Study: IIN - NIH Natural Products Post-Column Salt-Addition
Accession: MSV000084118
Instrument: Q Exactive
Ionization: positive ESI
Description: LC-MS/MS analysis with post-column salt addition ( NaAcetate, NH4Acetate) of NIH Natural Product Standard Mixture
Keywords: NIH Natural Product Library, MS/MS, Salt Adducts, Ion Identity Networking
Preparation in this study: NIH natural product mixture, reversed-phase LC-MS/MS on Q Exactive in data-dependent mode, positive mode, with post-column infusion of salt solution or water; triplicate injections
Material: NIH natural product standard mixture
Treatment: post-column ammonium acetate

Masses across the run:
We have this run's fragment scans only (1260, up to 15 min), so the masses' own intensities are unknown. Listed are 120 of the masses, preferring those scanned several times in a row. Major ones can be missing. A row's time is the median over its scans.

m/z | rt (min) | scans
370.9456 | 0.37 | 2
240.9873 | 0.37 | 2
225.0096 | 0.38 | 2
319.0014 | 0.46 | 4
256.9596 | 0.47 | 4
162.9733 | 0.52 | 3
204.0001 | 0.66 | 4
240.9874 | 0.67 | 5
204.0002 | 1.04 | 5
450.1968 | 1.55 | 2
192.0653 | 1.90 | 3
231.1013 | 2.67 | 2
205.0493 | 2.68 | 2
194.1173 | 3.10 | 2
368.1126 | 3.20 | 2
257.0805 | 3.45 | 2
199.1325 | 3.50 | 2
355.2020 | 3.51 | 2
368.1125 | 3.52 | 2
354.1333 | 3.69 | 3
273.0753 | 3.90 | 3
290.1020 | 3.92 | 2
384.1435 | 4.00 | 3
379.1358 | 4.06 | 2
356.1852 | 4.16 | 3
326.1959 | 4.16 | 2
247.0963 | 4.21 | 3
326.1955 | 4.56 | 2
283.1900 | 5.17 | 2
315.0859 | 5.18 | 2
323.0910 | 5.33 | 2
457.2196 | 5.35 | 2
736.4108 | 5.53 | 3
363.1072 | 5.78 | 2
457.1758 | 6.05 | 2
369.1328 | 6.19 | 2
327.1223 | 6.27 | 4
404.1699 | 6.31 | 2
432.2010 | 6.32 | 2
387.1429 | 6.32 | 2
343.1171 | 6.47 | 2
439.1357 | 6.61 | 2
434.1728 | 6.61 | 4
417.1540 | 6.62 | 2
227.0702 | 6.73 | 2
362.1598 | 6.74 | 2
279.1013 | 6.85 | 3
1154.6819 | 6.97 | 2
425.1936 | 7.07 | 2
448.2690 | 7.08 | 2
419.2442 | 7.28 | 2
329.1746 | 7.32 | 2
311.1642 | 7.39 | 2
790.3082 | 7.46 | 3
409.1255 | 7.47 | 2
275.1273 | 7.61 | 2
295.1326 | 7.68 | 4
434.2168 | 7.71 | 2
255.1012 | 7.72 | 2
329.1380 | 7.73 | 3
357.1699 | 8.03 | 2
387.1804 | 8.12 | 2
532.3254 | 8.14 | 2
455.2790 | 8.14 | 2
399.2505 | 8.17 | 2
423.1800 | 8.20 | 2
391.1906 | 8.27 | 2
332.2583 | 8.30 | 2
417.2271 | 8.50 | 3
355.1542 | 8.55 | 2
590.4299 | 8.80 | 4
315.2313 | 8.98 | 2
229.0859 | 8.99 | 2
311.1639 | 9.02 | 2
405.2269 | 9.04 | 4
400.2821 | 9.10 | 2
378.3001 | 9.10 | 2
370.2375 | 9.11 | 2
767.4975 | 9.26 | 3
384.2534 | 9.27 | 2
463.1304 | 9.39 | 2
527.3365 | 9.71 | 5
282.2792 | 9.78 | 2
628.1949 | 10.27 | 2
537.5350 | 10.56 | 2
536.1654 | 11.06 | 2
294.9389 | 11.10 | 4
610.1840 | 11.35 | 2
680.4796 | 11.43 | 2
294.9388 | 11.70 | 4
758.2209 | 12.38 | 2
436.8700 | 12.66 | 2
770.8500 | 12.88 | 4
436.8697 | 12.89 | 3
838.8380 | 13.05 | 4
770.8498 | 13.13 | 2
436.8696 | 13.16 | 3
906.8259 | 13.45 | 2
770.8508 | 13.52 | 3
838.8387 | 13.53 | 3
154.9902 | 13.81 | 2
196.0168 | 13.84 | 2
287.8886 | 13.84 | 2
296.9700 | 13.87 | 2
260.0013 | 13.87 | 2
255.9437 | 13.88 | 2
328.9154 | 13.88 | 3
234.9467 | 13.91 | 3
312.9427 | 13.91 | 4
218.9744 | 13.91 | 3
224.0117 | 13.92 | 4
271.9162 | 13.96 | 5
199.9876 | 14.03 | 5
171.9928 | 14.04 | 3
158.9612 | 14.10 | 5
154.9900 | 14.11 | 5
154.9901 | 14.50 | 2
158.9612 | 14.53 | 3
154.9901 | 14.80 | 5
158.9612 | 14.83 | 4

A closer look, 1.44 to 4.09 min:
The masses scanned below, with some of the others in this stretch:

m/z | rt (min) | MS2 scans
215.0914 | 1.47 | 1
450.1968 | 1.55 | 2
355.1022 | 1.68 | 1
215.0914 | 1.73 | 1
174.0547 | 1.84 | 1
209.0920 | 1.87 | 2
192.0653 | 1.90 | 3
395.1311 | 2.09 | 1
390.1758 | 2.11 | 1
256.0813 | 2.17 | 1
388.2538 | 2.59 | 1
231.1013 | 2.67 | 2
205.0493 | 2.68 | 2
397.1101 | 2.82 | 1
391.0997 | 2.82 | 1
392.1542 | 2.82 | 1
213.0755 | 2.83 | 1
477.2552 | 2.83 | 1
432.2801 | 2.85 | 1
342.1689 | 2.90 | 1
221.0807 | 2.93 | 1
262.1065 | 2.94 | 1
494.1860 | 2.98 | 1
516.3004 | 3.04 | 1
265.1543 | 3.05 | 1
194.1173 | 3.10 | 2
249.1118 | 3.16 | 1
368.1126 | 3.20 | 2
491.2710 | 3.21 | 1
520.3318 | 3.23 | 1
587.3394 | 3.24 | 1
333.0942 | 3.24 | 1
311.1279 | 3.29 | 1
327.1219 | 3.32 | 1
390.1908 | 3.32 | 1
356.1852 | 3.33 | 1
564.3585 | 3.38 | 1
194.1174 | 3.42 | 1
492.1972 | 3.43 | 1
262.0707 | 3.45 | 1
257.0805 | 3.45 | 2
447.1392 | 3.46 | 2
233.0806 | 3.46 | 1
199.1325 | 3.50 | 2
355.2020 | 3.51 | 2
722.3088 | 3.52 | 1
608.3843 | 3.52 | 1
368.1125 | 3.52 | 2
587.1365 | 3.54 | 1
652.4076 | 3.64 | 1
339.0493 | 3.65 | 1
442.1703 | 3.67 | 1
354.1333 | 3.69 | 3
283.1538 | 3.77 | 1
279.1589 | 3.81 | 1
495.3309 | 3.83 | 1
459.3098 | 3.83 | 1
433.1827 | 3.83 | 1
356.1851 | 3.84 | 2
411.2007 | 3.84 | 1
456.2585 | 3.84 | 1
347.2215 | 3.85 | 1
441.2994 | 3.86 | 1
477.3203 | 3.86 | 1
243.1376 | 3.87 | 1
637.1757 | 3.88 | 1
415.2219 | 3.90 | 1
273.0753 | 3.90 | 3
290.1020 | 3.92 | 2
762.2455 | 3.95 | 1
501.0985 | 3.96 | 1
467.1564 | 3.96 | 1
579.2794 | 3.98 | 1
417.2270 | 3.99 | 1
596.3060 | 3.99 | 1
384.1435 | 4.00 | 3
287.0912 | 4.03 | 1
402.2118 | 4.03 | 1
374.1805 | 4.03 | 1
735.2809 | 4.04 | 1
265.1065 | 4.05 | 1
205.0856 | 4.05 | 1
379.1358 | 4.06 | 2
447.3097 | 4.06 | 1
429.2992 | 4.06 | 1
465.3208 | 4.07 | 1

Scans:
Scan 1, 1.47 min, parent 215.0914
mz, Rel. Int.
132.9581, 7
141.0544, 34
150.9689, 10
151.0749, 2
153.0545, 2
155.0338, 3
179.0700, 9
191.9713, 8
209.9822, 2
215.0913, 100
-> [M+H]+ of C10H14O5; a weak lead is annularin C, CCC(O)c1oc(=O)cc(OC)c1CO or something close to it.
Possible structures for C10H14O5 [M+H]+ (probability): annularin C, CCC(O)c1oc(=O)cc(OC)c1CO: 0.39; COc1cc(=O)oc(C)c1C(O)C(C)O (in silico): 0.03; something else: 0.58
Annotated peaks: m/z 215.0913 precursor; m/z 179.0700 C10H11O3+; m/z 155.0338 C7H7O4+; m/z 153.0545 C8H9O3+; m/z 151.0749 C9H11O2+; m/z 141.0544 C7H9O3+

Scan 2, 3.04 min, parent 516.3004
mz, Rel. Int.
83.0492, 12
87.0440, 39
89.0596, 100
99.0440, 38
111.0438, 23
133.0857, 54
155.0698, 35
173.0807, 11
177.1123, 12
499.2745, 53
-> Tentative composition C22H46NO12+.
Possible structures for C22H42O12 [M+NH4]+ (probability): OCCOCCOCCOCCOC1COC2C(OCCOCCOCCOCCO)COC12: 0.28; O=C(CCCCC(=O)OCCOCCOCCOCCO)OCCOCCOCCOCCO: 0.06; OCCOCCOCCOCCOCCOC1COC2C(OCCOCCOCCO)COC12 (in silico): 0.03; something else: 0.63
Annotated peaks: m/z 499.2745 C22H43O12+; m/z 177.1123 C8H17O4+; m/z 173.0807 C8H13O4+; m/z 155.0698 C8H11O3+; m/z 133.0857 C6H13O3+; m/z 111.0438 C6H7O2+; m/z 99.0440 C5H7O2+; m/z 89.0596 C4H9O2+; m/z 87.0440 C4H7O2+; m/z 83.0492 C5H7O+

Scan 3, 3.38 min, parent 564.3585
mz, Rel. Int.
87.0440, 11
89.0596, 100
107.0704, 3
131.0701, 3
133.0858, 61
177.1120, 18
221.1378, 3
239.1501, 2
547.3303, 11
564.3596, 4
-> dodecaethylene glycol, C24H50O13, [M+NH4]+, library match (level 2). SMILES C(COCCOCCOCCOCCOCCOCCO)OCCOCCOCCOCCOCCO Stereochemistry is not determined.
Annotated peaks: m/z 564.3596 precursor; m/z 547.3303 C24H51O13+; m/z 221.1378 C10H21O5+ from *CCOCCOCCOCCOCCO; m/z 177.1120 C8H17O4+ from *CCOCCOCCOCCO; m/z 133.0858 C6H13O3+ from *CCOCCOCCO; m/z 131.0701 C6H11O3+; m/z 89.0596 C4H9O2+ from *CCOCCO; m/z 87.0440 C4H7O2+

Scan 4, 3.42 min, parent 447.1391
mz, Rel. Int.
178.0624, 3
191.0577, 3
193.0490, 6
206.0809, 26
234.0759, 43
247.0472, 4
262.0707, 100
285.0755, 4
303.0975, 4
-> Putatively Trichodermamide C (C21H22N2O9, [M+H]+): N(C)(C(=O)C1=NOC2C(O)C=CC(O)C2(O)C1)c1cc2ccc(OC)c(OC)c2oc1=O. Compound class: Phenylpropanoids and polyketides > Coumarins and derivatives.
Annotated peaks: m/z 303.0975 C15H15N2O5+; m/z 262.0707 C13H12NO5+ from *C(=O)N(C)c1cc2ccc(OC)c(OC)c2oc1=O; m/z 234.0759 C12H12NO4+ from *N(C)c1cc2ccc(OC)c(OC)c2oc1=O; m/z 206.0809 C11H12NO3+; m/z 193.0490 C10H9O4+

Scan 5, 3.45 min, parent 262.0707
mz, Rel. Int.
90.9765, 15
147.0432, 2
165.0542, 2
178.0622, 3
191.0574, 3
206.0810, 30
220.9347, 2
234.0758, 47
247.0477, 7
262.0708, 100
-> The ion is C13H12NO5+.
Annotated peaks: m/z 262.0708 precursor; m/z 247.0477 C12H9NO5+•; m/z 234.0758 C12H12NO4+; m/z 206.0810 C11H12NO3+; m/z 165.0542 C9H9O3+

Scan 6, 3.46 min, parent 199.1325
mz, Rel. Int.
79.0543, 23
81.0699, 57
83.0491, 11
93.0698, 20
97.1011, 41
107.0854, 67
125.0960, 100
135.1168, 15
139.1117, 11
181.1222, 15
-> The ion is C11H19O3+.
Annotated peaks: m/z 181.1222 C11H17O2+; m/z 139.1117 C9H15O+; m/z 135.1168 C10H15+; m/z 125.0960 C8H13O+; m/z 107.0854 C8H11+; m/z 97.1011 C7H13+; m/z 93.0698 C7H9+; m/z 83.0491 C5H7O+; m/z 81.0699 C6H9+; m/z 79.0543 C6H7+

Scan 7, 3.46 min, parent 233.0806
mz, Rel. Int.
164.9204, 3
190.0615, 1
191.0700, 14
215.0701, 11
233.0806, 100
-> C13H13O4+; most likely C13H12O4 as [M+H]+. No structure assigned. Likely class: Benzopyrans.
Annotated peaks: m/z 233.0806 precursor; m/z 215.0701 C13H11O3+; m/z 191.0700 C11H11O3+

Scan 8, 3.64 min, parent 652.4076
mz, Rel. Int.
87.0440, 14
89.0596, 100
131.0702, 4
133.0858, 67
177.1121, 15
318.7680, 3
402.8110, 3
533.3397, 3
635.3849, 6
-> [M+NH4]+ of C28H58O15, probably HO-PEG14-OH, OCCOCCOCCOCCOCCOCCOCCOCCOCCOCCOCCOCCOCCOCCO. Likely class: Organooxygen compounds.
Possible structures for C28H58O15 [M+NH4]+ (probability): HO-PEG14-OH, OCCOCCOCCOCCOCCOCCOCCOCCOCCOCCOCCOCCOCCOCCO: 0.86; something else: 0.14
Annotated peaks: m/z 635.3849 C28H59O15+; m/z 177.1121 C8H17O4+ from *CCOCCOCCOCCO; m/z 133.0858 C6H13O3+ from *CCOCCOCCO; m/z 131.0702 C6H11O3+; m/z 89.0596 C4H9O2+ from *CCOCCO; m/z 87.0440 C4H7O2+

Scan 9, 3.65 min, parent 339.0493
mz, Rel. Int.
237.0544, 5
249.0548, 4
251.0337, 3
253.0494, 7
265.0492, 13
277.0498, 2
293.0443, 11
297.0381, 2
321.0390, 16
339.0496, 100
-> The ion is C18H11O7+.
Annotated peaks: m/z 339.0496 precursor; m/z 297.0381 C16H9O6+; m/z 293.0443 C17H9O5+; m/z 277.0498 C17H9O4+; m/z 265.0492 C16H9O4+; m/z 253.0494 C15H9O4+; m/z 249.0548 C16H9O3+; m/z 237.0544 C15H9O3+

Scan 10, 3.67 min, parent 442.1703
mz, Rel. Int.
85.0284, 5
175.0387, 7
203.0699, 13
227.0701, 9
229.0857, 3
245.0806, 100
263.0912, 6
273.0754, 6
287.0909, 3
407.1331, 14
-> Putatively Praeroside II (C20H24O10, [M+NH4]+): CC1(C)Oc2ccc3ccc(=O)oc3c2C(O)C1OC1OC(CO)C(O)C(O)C1O No standard was run, so an isomer is possible.
Annotated peaks: m/z 263.0912 C14H15O5+; m/z 245.0806 C14H13O4+; m/z 229.0857 C14H13O3+; m/z 227.0701 C14H11O3+; m/z 203.0699 C12H11O3+; m/z 85.0284 C4H5O2+

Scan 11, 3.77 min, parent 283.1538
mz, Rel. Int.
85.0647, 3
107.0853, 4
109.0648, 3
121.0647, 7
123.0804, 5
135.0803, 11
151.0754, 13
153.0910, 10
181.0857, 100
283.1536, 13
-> The ion is C15H23O5+.
Annotated peaks: m/z 283.1536 precursor; m/z 181.0857 C10H13O3+; m/z 153.0910 C9H13O2+; m/z 151.0754 C9H11O2+; m/z 135.0803 C9H11O+; m/z 123.0804 C8H11O+; m/z 121.0647 C8H9O+; m/z 107.0853 C8H11+

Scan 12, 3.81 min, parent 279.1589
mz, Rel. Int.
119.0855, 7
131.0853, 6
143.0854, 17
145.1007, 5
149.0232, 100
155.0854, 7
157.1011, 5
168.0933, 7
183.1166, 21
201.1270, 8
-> C16H23O4+; most likely C16H22O4 as [M+H]+. No structure assigned. Likely class: Benzene and substituted derivatives.
Annotated peaks: m/z 201.1270 C14H17O+; m/z 183.1166 C14H15+; m/z 157.1011 C12H13+; m/z 149.0232 C8H5O3+; m/z 145.1007 C11H13+; m/z 143.0854 C11H11+; m/z 131.0853 C10H11+; m/z 119.0855 C9H11+

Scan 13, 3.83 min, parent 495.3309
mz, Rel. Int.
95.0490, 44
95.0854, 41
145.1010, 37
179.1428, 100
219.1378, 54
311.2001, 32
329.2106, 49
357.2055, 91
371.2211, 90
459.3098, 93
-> Level 2: C28H46O7 | [M+H]+ | CC(CC(O)C(C)(O)C1CCC2(O)C3=C(CCC12C)C1(C)CC(O)C(O)CC1C(=O)C3)C(C)(C)O.
Annotated peaks: m/z 459.3098 C28H43O5+; m/z 219.1378 C14H19O2+; m/z 179.1428 C12H19O+; m/z 145.1010 C11H13+; m/z 95.0854 C7H11+; m/z 95.0490 C6H7O+

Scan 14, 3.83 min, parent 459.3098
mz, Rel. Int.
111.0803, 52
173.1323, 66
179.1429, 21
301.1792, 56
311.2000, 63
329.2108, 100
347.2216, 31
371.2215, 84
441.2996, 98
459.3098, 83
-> Appears at about the same time as scan 13, and together they fit one molecule, C28H46O7, as [M+H]+ there and [M+H-2H2O]+ here. The ion is then C28H43O5+.
Annotated peaks: m/z 459.3098 precursor; m/z 441.2996 C28H41O4+; m/z 371.2215 C23H31O4+; m/z 347.2216 C21H31O4+; m/z 329.2108 C21H29O3+; m/z 311.2000 C21H27O2+; m/z 301.1792 C19H25O3+; m/z 179.1429 C12H19O+; m/z 173.1323 C13H17+; m/z 111.0803 C7H11O+

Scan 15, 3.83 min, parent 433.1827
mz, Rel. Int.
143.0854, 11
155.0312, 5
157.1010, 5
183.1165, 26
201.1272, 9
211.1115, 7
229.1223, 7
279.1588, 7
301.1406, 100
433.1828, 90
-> C21H30NaO8+; most likely C21H30O8 as [M+Na]+. No structure assigned. Likely class: Prenol lipids.
Annotated peaks: m/z 433.1828 precursor; m/z 301.1406 C16H22NaO4+; m/z 279.1588 C16H23O4+; m/z 229.1223 C15H17O2+; m/z 211.1115 C15H15O+; m/z 201.1272 C14H17O+; m/z 183.1165 C14H15+; m/z 157.1010 C12H13+; m/z 155.0312 C5H8NaO4+; m/z 143.0854 C11H11+

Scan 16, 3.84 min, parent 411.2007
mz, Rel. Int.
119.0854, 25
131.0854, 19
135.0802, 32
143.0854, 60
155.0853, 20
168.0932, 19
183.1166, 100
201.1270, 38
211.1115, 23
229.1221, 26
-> Elutes with scan 15, and together they fit one molecule, C21H30O8, as [M+Na]+ there and [M+H]+ here. C21H30O8, [M+H]+, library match (level 2). SMILES C=CC1(C)CC(OC(=O)C(=C)C(O)CO)C(C(=C)C(=O)OC)C(O)C1C(=C)CO No standard was run, so an isomer is possible.
Annotated peaks: m/z 229.1221 C15H17O2+; m/z 211.1115 C15H15O+; m/z 201.1270 C14H17O+; m/z 183.1166 C14H15+; m/z 168.0932 C13H12+•; m/z 155.0853 C12H11+; m/z 143.0854 C11H11+; m/z 135.0802 C9H11O+; m/z 131.0854 C10H11+; m/z 119.0854 C9H11+

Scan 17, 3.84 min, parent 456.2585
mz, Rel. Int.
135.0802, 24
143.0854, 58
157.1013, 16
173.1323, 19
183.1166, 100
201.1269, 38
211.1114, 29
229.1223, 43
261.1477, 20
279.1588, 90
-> C23H38NO8+; most likely C23H34O8 as [M+NH4]+. No structure assigned. Likely class: Prenol lipids.
Annotated peaks: m/z 279.1588 C16H23O4+; m/z 261.1477 C16H21O3+; m/z 229.1223 C15H17O2+; m/z 211.1114 C15H15O+; m/z 201.1269 C14H17O+; m/z 183.1166 C14H15+; m/z 173.1323 C13H17+; m/z 157.1013 C12H13+; m/z 143.0854 C11H11+; m/z 135.0802 C9H11O+

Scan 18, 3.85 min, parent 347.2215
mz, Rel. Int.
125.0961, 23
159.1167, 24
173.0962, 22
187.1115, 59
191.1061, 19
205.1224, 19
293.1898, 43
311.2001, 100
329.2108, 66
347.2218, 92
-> The ion is C21H31O4+.
Annotated peaks: m/z 347.2218 precursor; m/z 329.2108 C21H29O3+; m/z 311.2001 C21H27O2+; m/z 293.1898 C21H25O+; m/z 205.1224 C13H17O2+; m/z 191.1061 C12H15O2+; m/z 187.1115 C13H15O+; m/z 173.0962 C12H13O+; m/z 159.1167 C12H15+; m/z 125.0961 C8H13O+

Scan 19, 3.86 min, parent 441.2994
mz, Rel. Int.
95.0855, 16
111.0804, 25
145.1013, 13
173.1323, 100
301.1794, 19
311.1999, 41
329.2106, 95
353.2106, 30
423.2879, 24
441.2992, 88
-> The ion is C28H41O4+.
Annotated peaks: m/z 441.2992 precursor; m/z 423.2879 C28H39O3+; m/z 353.2106 C23H29O3+; m/z 329.2106 C21H29O3+; m/z 311.1999 C21H27O2+; m/z 301.1794 C19H25O3+; m/z 173.1323 C13H17+; m/z 145.1013 C11H13+; m/z 111.0804 C7H11O+; m/z 95.0855 C7H11+

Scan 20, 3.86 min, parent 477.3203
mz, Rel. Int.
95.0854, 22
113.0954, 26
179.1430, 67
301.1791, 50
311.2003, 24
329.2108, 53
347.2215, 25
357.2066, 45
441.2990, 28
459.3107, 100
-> Comes out with scan 13, and together they fit one molecule, C28H46O7, as [M+H]+ there and [M+H-H2O]+ here. Going by this scan only: Tentatively Makisteron-A, CC(CC(O)C(C)(O)C1CCC2(O)C3=CC(=O)C4CC(O)C(O)CC4(C)C3CCC12C)C(C)(C)O (C28H46O7, [M+H-H2O]+). Likely class: Steroids and steroid derivatives.
Possible structures (probability): Makisteron-A, CC(CC(O)C(C)(O)C1CCC2(O)C3=CC(=O)C4CC(O)C(O)CC4(C)C3CCC12C)C(C)(C)O as [M+H-H2O]+: 0.54; CC(C)C(C)C1OC1C(C)(O)C1CCC2(O)C3=CC(=O)C4CC(O)C(O)CC4(C)C3CCC12C as [M+H]+: 0.14; makisterone B, CC(CO)C(C)CC(O)C(C)(O)C1CCC2(O)C3=CC(=O)C4CC(O)C(O)CC4(C)C3CCC12C as [M+H-H2O]+: 0.06; Panuosterone, CC(C)C(C)(O)CC(O)C(C)(O)C1CCC2(O)C3=CC(=O)C4CC(O)C(O)CC4(C)C3CCC12C as [M+H-H2O]+: 0.04; something else: 0.22
Annotated peaks: m/z 459.3107 C28H43O5+; m/z 441.2990 C28H41O4+; m/z 347.2215 C21H31O4+; m/z 329.2108 C21H29O3+; m/z 301.1791 C19H25O3+; m/z 179.1430 C12H19O+; m/z 113.0954 C7H13O+; m/z 95.0854 C7H11+

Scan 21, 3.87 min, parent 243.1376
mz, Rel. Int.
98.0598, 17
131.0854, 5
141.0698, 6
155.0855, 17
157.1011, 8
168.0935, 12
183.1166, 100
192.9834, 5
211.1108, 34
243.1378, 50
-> The ion is C16H19O2+.
Annotated peaks: m/z 243.1378 precursor; m/z 211.1108 C15H15O+; m/z 183.1166 C14H15+; m/z 168.0935 C13H12+•; m/z 157.1011 C12H13+; m/z 155.0855 C12H11+; m/z 141.0698 C11H9+; m/z 131.0854 C10H11+

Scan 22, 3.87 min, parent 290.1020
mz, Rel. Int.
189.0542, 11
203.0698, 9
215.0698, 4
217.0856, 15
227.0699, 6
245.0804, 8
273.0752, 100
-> C15H16NO5+; most likely C15H12O5 as [M+NH4]+. No structure assigned. Likely class: Coumarins and derivatives.
Possible structures for C15H12O5 [M+NH4]+ (probability): 7-methoxy-8-(3-methyl-5-oxo-2H-furan-4-yl)chromen-2-one, COc1ccc2ccc(=O)oc2c1C1=C(C)COC1=O: 0.39; 7-methoxy-8-(4-methyl-5-oxo-2H-furan-3-yl)chromen-2-one, COc1ccc2ccc(=O)oc2c1C1=C(C)C(=O)OC1: 0.18; 7-methoxy-6-(4-methyl-5-oxo-2H-furan-2-yl)chromen-2-one, COc1cc2oc(=O)ccc2cc1C1C=C(C)C(=O)O1: 0.04; something else: 0.39
Annotated peaks: m/z 273.0752 C15H13O5+; m/z 245.0804 C14H13O4+; m/z 227.0699 C14H11O3+; m/z 217.0856 C13H13O3+; m/z 215.0698 C13H11O3+; m/z 203.0698 C12H11O3+; m/z 189.0542 C11H9O3+

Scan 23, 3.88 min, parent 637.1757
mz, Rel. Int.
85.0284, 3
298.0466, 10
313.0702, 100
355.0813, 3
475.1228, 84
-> Neutral formula C29H32O16 ([M+H]+); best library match Germanasim E, SMILES COc1c2c(cc3occ(-c4ccc(OC5OC(COC6OC(CO)C(O)C(O)C6O)C(O)C(O)C5O)cc4)c(=O)c13)OCO2. A positional isomer or stereoisomer could give the same spectrum. Compound class: Isoflavonoids.
Annotated peaks: m/z 475.1228 C23H23O11+; m/z 355.0813 C19H15O7+; m/z 313.0702 C17H13O6+; m/z 298.0466 C16H10O6+•; m/z 85.0284 C4H5O2+

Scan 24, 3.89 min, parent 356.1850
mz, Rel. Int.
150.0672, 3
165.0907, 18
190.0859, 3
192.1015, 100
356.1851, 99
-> C21H25NO4, seen as [M+H]+. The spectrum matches Tetrahydropalmatine, COc1cc2c(cc1OC)C1Cc3ccc(OC)c(OC)c3CN1CC2 (MSI level 2). (Alkaloids and derivatives / Protoberberine alkaloids and derivatives).
Annotated peaks: m/z 356.1851 precursor; m/z 192.1015 C11H14NO2+; m/z 190.0859 C11H12NO2+; m/z 165.0907 C10H13O2+

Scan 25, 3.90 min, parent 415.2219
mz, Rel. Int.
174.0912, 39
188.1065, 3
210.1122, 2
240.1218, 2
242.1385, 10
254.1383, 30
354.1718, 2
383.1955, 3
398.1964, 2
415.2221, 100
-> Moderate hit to Methyle reserpate, O(C)C(=O)C1C2CC3c4[nH]c5cc(OC)ccc5c4CCN3CC2CC(O)C1OC; C23H30N2O5 as [M+H]+. The formula is firmer than the structure. Compound class: Yohimbine alkaloids.
Annotated peaks: m/z 415.2221 precursor; m/z 398.1964 C23H28NO5+; m/z 383.1955 C22H27N2O4+; m/z 254.1383 C13H20NO4+; m/z 242.1385 C12H20NO4+; m/z 240.1218 C12H18NO4+; m/z 210.1122 C11H16NO3+; m/z 188.1065 C12H14NO+; m/z 174.0912 C11H12NO+

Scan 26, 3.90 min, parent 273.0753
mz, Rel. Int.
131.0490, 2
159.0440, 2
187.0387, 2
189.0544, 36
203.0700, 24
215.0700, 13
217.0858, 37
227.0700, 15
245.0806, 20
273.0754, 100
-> Elutes with scan 22, and together they fit one molecule, C15H12O5, as [M+NH4]+ there and [M+H]+ here. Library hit: 7-methoxy-8-(3-methyl-5-oxo-2H-furan-4-yl)chromen-2-one; C15H12O5; [M+H]+; COc1ccc2ccc(=O)oc2c1C1=C(C)COC1=O. Compound class: Coumarins and derivatives.
Annotated peaks: m/z 273.0754 precursor; m/z 245.0806 C14H13O4+; m/z 227.0700 C14H11O3+; m/z 217.0858 C13H13O3+; m/z 215.0700 C13H11O3+; m/z 203.0700 C12H11O3+; m/z 189.0544 C11H9O3+; m/z 187.0387 C11H7O3+; m/z 159.0440 C10H7O2+; m/z 131.0490 C9H7O+

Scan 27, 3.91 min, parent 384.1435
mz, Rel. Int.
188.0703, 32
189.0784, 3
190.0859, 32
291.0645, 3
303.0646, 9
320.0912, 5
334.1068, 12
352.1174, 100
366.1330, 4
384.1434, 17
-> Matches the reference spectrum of Rhoeadine. Formula C21H21NO6, ion [M+H]+, structure COC1OC2c3cc4c(cc3CCN(C)C2c2ccc3c(c21)OCO3)OCO4.
Annotated peaks: m/z 384.1434 precursor; m/z 366.1330 C21H20NO5+; m/z 352.1174 C20H18NO5+; m/z 334.1068 C20H16NO4+; m/z 320.0912 C19H14NO4+; m/z 303.0646 C19H11O4+; m/z 291.0645 C18H11O4+; m/z 190.0859 C11H12NO2+; m/z 188.0703 C11H10NO2+

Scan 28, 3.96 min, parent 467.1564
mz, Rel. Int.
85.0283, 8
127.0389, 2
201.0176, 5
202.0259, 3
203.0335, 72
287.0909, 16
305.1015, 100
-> C22H27O11+; most likely C22H26O11 as [M+H]+. No structure assigned.
Possible structures for C22H26O11 [M+H]+ (probability): CC(C)(OC1OC(CO)C(O)C(O)C1O)C(O)COc1c2ccoc2cc2oc(=O)ccc12: 0.27; CC(C)(OC1OC(CO)C(O)C(O)C1O)C(O)COc1c2occc2cc2ccc(=O)oc12: 0.04; something else: 0.69
Annotated peaks: m/z 305.1015 C16H17O6+; m/z 287.0909 C16H15O5+; m/z 203.0335 C11H7O4+; m/z 85.0283 C4H5O2+

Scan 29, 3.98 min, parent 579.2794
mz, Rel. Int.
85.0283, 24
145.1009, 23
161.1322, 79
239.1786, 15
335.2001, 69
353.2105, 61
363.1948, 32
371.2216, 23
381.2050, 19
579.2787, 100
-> [M+H]+ of C30H42O11. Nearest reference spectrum Hellebrigenin glucoside, CC12CCC3C(CCC4(O)CC(OC5OC(CO)C(O)C(O)C5O)CCC34C=O)C1(O)CCC2c1ccc(=O)oc1; the fit is partial, so an isomer is as likely. Belongs to Lipids and lipid-like molecules / Steroids and steroid derivatives.
Annotated peaks: m/z 579.2787 precursor; m/z 381.2050 C24H29O4+; m/z 371.2216 C23H31O4+; m/z 353.2105 C23H29O3+; m/z 335.2001 C23H27O2+; m/z 239.1786 C18H23+; m/z 161.1322 C12H17+; m/z 145.1009 C11H13+

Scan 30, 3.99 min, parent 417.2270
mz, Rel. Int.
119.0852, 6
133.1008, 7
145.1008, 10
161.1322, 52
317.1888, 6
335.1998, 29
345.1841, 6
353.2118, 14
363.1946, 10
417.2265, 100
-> C24H33O6+; most likely C24H32O6 as [M+H]+. No structure assigned.
Possible structures for C24H32O6 [M+H]+ (probability): Hellebrigenin, CC12CCC3C(CCC4(O)CC(O)CCC34C=O)C1(O)CCC2c1ccc(=O)oc1: 0.30; Arenobufagin, CC12CCC(O)CC1CCC1C2C(O)C(=O)C2(C)C(c3ccc(=O)oc3)CCC12O: 0.22; CC12CCC(O)CC1CC(O)C1C2CC(O)C2(C)C(c3ccc(=O)oc3)CC3OC312: 0.08; CC12C(O)CC(O)CC1CCC1C2CC(O)C2(C)C(c3ccc(=O)oc3)CC3OC312: 0.07; CC12CCC3C(CCC4CC(O)CCC43C=O)C1(O)CC(O)C2c1ccc(=O)oc1: 0.06; something else: 0.27
Annotated peaks: m/z 417.2265 precursor; m/z 363.1946 C24H27O3+; m/z 353.2118 C23H29O3+; m/z 345.1841 C24H25O2+; m/z 335.1998 C23H27O2+; m/z 317.1888 C23H25O+; m/z 161.1322 C12H17+; m/z 145.1008 C11H13+; m/z 133.1008 C10H13+; m/z 119.0852 C9H11+

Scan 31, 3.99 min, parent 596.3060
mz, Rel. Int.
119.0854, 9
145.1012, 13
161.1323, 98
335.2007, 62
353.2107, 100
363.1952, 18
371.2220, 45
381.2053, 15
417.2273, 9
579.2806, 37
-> Appears at about the same time as scan 29, and together they fit one molecule, C30H42O11, as [M+H]+ there and [M+NH4]+ here. [M+NH4]+ of C30H42O11. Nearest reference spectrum Hellebrigenin glucoside, CC12CCC3C(CCC4(O)CC(OC5OC(CO)C(O)C(O)C5O)CCC34C=O)C1(O)CCC2c1ccc(=O)oc1; the fit is partial, so an isomer is as likely.
Annotated peaks: m/z 579.2806 C30H43O11+; m/z 417.2273 C24H33O6+; m/z 371.2220 C23H31O4+; m/z 353.2107 C23H29O3+; m/z 161.1323 C12H17+; m/z 145.1012 C11H13+; m/z 119.0854 C9H11+

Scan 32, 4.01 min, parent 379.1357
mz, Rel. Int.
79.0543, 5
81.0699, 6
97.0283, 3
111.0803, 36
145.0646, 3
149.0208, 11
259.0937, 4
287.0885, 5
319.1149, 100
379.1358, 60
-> The ion is C17H24NaO8+. Likely class: Carboxylic acids and derivatives.
Annotated peaks: m/z 379.1358 precursor; m/z 319.1149 C15H20NaO6+; m/z 287.0885 C14H16NaO5+; m/z 149.0208 C6H6NaO3+; m/z 111.0803 C7H11O+; m/z 81.0699 C6H9+; m/z 79.0543 C6H7+

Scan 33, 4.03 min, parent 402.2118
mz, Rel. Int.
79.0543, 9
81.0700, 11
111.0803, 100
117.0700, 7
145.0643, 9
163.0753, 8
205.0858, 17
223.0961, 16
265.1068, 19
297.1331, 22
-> C19H32NO8+; most likely C19H28O8 as [M+NH4]+. No structure assigned. Likely class: Carboxylic acids and derivatives.
Possible structures for C19H28O8 [M+NH4]+ (probability): CCCC(=O)OC(C=CC(OC)C(O)C1CC=CC(=O)O1)C(C)OC(C)=O (in silico): 0.11; something else: 0.89
Annotated peaks: m/z 297.1331 C15H21O6+; m/z 223.0961 C12H15O4+; m/z 205.0858 C12H13O3+; m/z 163.0753 C10H11O2+; m/z 145.0643 C10H9O+; m/z 117.0700 C9H9+; m/z 111.0803 C7H11O+; m/z 81.0700 C6H9+; m/z 79.0543 C6H7+

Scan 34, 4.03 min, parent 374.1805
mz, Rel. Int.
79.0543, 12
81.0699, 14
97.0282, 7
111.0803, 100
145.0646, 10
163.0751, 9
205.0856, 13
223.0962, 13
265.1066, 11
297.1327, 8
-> [M+NH4]+, C17H24O8, COC(C=CC(OC(C)=O)C(C)OC(C)=O)C(O)C1CC=CC(=O)O1, [(E)-3-acetyloxy-7-hydroxy-6-methoxy-7-(6-oxo-2,3-dihydropyran-2-yl)hept-4-en-2-yl] acetate [level 2]. (Carboxylic acids and derivatives).
Annotated peaks: m/z 297.1327 C15H21O6+; m/z 265.1066 C14H17O5+; m/z 223.0962 C12H15O4+; m/z 205.0856 C12H13O3+; m/z 163.0751 C10H11O2+; m/z 145.0646 C10H9O+; m/z 111.0803 C7H11O+; m/z 97.0282 C5H5O2+ from *C1CC=CC(=O)O1; m/z 81.0699 C6H9+; m/z 79.0543 C6H7+

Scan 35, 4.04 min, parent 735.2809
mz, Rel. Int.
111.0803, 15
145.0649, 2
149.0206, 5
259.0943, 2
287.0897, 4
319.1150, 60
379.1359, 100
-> Appears at about the same time as scan 34, and together they fit one molecule, C17H24O8, as [M+NH4]+ there and [2M+Na]+ here. That would make the ion C34H48NaO16+.
Annotated peaks: m/z 379.1359 C17H24NaO8+; m/z 319.1150 C15H20NaO6+; m/z 149.0206 C6H6NaO3+; m/z 111.0803 C7H11O+

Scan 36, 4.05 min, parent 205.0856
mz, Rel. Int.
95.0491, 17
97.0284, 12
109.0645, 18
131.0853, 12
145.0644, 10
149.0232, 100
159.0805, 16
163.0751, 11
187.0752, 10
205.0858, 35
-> The ion is C12H13O3+.
Annotated peaks: m/z 205.0858 precursor; m/z 187.0752 C12H11O2+; m/z 163.0751 C10H11O2+; m/z 159.0805 C11H11O+; m/z 149.0232 C8H5O3+; m/z 145.0644 C10H9O+; m/z 131.0853 C10H11+; m/z 109.0645 C7H9O+; m/z 97.0284 C5H5O2+; m/z 95.0491 C6H7O+

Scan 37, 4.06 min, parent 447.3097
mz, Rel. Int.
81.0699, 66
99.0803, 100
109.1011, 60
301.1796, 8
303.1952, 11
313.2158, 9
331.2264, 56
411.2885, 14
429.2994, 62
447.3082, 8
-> Ecdysone, C27H44O6, [M+H-H2O]+, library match (level 2). SMILES CC(C(O)CCC(C)(C)O)C1CCC2(O)C3=CC(=O)C4CC(O)C(O)CC4(C)C3CCC12C. Belongs to Steroids and steroid derivatives.
Annotated peaks: m/z 447.3082 precursor; m/z 429.2994 C27H41O4+; m/z 411.2885 C27H39O3+; m/z 331.2264 C21H31O3+; m/z 313.2158 C21H29O2+; m/z 303.1952 C19H27O3+; m/z 301.1796 C19H25O3+; m/z 109.1011 C8H13+; m/z 99.0803 C6H11O+; m/z 81.0699 C6H9+

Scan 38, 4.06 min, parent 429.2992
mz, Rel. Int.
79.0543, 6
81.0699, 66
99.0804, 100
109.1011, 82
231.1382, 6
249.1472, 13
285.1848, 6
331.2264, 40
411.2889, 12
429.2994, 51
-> Elutes with scan 37, and together they fit one molecule, C27H44O6, as [M+H-H2O]+ there and [M+H-2H2O]+ here. That would make the ion C27H41O4+.
Annotated peaks: m/z 429.2994 precursor; m/z 411.2889 C27H39O3+; m/z 331.2264 C21H31O3+; m/z 285.1848 C19H25O2+; m/z 231.1382 C15H19O2+; m/z 109.1011 C8H13+; m/z 99.0804 C6H11O+; m/z 81.0699 C6H9+; m/z 79.0543 C6H7+

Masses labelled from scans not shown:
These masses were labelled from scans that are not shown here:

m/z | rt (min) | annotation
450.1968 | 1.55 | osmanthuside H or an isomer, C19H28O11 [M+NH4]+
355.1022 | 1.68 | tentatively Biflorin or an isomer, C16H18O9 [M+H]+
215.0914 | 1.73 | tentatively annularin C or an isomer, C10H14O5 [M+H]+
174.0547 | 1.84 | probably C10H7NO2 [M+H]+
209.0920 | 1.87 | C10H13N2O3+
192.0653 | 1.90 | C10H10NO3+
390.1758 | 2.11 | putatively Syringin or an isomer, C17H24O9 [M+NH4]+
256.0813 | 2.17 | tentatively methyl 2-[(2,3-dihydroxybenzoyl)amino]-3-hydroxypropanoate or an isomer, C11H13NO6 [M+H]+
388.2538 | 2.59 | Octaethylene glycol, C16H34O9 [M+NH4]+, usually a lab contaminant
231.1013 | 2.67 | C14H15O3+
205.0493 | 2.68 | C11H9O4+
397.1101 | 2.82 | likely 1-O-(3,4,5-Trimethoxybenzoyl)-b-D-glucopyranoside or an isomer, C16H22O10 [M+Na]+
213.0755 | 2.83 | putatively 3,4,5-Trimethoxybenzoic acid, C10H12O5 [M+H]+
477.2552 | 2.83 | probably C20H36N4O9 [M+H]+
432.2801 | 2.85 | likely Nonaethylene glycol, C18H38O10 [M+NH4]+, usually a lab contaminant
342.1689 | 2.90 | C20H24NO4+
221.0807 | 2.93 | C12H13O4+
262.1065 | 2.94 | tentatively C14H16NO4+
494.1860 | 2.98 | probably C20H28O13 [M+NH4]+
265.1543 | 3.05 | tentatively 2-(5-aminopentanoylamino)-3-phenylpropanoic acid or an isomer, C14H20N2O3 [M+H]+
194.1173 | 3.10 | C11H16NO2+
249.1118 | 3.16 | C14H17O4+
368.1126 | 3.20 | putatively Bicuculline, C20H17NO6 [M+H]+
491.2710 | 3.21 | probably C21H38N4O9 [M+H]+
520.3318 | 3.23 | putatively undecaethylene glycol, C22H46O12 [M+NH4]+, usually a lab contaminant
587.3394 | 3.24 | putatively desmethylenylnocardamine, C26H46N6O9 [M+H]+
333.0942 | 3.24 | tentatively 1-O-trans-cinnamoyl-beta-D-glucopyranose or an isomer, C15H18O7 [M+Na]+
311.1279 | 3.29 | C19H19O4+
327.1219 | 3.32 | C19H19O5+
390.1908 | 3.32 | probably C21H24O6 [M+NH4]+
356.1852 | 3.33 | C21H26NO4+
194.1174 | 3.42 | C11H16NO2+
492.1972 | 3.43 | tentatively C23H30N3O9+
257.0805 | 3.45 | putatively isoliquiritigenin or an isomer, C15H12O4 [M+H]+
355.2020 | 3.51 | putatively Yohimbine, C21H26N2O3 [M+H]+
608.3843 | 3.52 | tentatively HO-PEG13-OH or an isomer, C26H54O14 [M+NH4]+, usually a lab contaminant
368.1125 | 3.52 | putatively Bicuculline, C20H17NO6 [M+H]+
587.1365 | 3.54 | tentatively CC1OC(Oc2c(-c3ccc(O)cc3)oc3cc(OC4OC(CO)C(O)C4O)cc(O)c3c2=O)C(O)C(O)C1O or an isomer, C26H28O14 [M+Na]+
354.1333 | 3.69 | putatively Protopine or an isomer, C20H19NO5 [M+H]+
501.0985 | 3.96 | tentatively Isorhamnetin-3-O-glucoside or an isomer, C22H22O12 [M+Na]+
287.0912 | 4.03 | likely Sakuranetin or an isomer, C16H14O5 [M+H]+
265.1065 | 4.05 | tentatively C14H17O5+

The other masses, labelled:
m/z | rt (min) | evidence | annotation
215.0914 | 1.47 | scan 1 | tentatively annularin C or an isomer, C10H14O5 [M+H]+
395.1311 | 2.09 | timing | probably [M+Na]+ of the molecule that gives 390.1758 (putatively Syringin or an isomer)
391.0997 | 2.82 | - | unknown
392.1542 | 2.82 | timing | probably [M+NH4]+ of the molecule that gives 397.1101 (C16H22O10)
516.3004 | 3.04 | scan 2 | tentatively C22H46NO12+
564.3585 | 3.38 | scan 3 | putatively dodecaethylene glycol, C24H50O13 [M+NH4]+, usually a lab contaminant
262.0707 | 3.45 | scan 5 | C13H12NO5+
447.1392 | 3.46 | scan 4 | putatively Trichodermamide C, C21H22N2O9 [M+H]+
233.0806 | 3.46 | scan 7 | probably C13H12O4 [M+H]+
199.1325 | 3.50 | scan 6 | C11H19O3+
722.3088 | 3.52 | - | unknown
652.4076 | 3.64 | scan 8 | likely HO-PEG14-OH, C28H58O15 [M+NH4]+, usually a lab contaminant
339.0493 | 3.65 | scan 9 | C18H11O7+
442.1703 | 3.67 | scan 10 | putatively Praeroside II or an isomer, C20H24O10 [M+NH4]+
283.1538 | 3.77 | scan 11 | C15H23O5+
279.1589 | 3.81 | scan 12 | probably C16H22O4 [M+H]+
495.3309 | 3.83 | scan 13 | putatively CC(CC(O)C(C)(O)C1CCC2(O)C3=C(CCC12C)C1(C)CC(O)C(O)CC1C(=O)C3)C(C)(C)O, C28H46O7 [M+H]+
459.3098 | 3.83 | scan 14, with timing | probably [M+H-2H2O]+ of the molecule that gives 495.3309 (C28H46O7)
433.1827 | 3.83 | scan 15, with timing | probably [M+Na]+ of the molecule that gives 411.2007 (C21H30O8)
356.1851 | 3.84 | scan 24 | putatively Tetrahydropalmatine, C21H25NO4 [M+H]+
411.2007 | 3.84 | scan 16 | putatively C=CC1(C)CC(OC(=O)C(=C)C(O)CO)C(C(=C)C(=O)OC)C(O)C1C(=C)CO, C21H30O8 [M+H]+
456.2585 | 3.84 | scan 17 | probably C23H34O8 [M+NH4]+
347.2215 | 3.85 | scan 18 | C21H31O4+
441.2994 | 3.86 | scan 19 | C28H41O4+
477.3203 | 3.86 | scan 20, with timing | tentatively Makisteron-A, C28H46O7 [M+H-H2O]+, though it may just be [M+H-H2O]+ of the molecule that gives 495.3309 (C28H46O7)
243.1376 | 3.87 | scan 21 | C16H19O2+
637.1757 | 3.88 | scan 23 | putatively Germanasim E or an isomer, C29H32O16 [M+H]+
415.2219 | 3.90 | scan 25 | tentatively Methyle reserpate or an isomer, C23H30N2O5 [M+H]+
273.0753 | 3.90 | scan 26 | putatively 7-methoxy-8-(3-methyl-5-oxo-2H-furan-4-yl)chromen-2-one, C15H12O5 [M+H]+
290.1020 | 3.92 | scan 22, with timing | probably [M+NH4]+ of the molecule that gives 273.0753 (C15H12O5)
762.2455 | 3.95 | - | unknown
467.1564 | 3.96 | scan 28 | probably C22H26O11 [M+H]+
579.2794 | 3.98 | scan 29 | tentatively Hellebrigenin glucoside or an isomer, C30H42O11 [M+H]+
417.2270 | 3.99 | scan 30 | probably C24H32O6 [M+H]+
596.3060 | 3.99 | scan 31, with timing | probably [M+NH4]+ of the molecule that gives 579.2794 (tentatively Hellebrigenin glucoside or an isomer)
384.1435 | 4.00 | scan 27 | putatively Rhoeadine, C21H21NO6 [M+H]+
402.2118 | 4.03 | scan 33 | probably C19H28O8 [M+NH4]+
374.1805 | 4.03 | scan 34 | putatively [(E)-3-acetyloxy-7-hydroxy-6-methoxy-7-(6-oxo-2,3-dihydropyran-2-yl)hept-4-en-2-yl] acetate, C17H24O8 [M+NH4]+
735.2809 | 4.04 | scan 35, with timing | probably [2M+Na]+ of the molecule that gives 374.1805 (C17H24O8)
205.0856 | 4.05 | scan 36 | C12H13O3+
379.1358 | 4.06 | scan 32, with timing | probably [M+Na]+ of the molecule that gives 374.1805 (C17H24O8)
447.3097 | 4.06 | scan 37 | putatively Ecdysone, C27H44O6 [M+H-H2O]+
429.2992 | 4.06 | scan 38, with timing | probably [M+H-2H2O]+ of the molecule that gives 447.3097 (putatively Ecdysone)
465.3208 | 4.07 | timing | probably [M+H]+ of the molecule that gives 447.3097 (putatively Ecdysone)

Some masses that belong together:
- At 2.11 min, 2 masses probably come from one molecule, putatively Syringin or an isomer (C17H24O9): 390.1758 [M+NH4]+ and 395.1311 [M+Na]+.
- At 2.82 min, 2 masses probably come from one molecule, likely 1-O-(3,4,5-Trimethoxybenzoyl)-b-D-glucopyranoside or an isomer (C16H22O10): 397.1101 [M+Na]+ and 392.1542 [M+NH4]+.
- At 3.83 min, 2 masses probably come from one molecule, putatively CC(CC(O)C(C)(O)C1CCC2(O)C3=C(CCC12C)C1(C)CC(O)C(O)CC1C(=O)C3)C(C)(C)O (C28H46O7): 495.3309 [M+H]+ and 459.3098 [M+H-2H2O]+.
- At 3.84 min, 2 masses probably come from one molecule, putatively C=CC1(C)CC(OC(=O)C(=C)C(O)CO)C(C(=C)C(=O)OC)C(O)C1C(=C)CO (C21H30O8): 411.2007 [M+H]+ and 433.1827 [M+Na]+.
- At 3.90 min, 2 masses probably come from one molecule, putatively 7-methoxy-8-(3-methyl-5-oxo-2H-furan-4-yl)chromen-2-one (C15H12O5): 273.0753 [M+H]+ and 290.1020 [M+NH4]+.
- At 3.98 min, 2 masses probably come from one molecule, tentatively Hellebrigenin glucoside or an isomer (C30H42O11): 579.2794 [M+H]+ and 596.3060 [M+NH4]+.
- At 4.03 min, 3 masses probably come from one molecule, putatively [(E)-3-acetyloxy-7-hydroxy-6-methoxy-7-(6-oxo-2,3-dihydropyran-2-yl)hept-4-en-2-yl] acetate (C17H24O8): 374.1805 [M+NH4]+, 379.1358 [M+Na]+ and 735.2809 [2M+Na]+.
- At 4.06 min, 3 masses probably come from one molecule, putatively Ecdysone (C27H44O6): 447.3097 [M+H-H2O]+, 465.3208 [M+H]+ and 429.2992 [M+H-2H2O]+.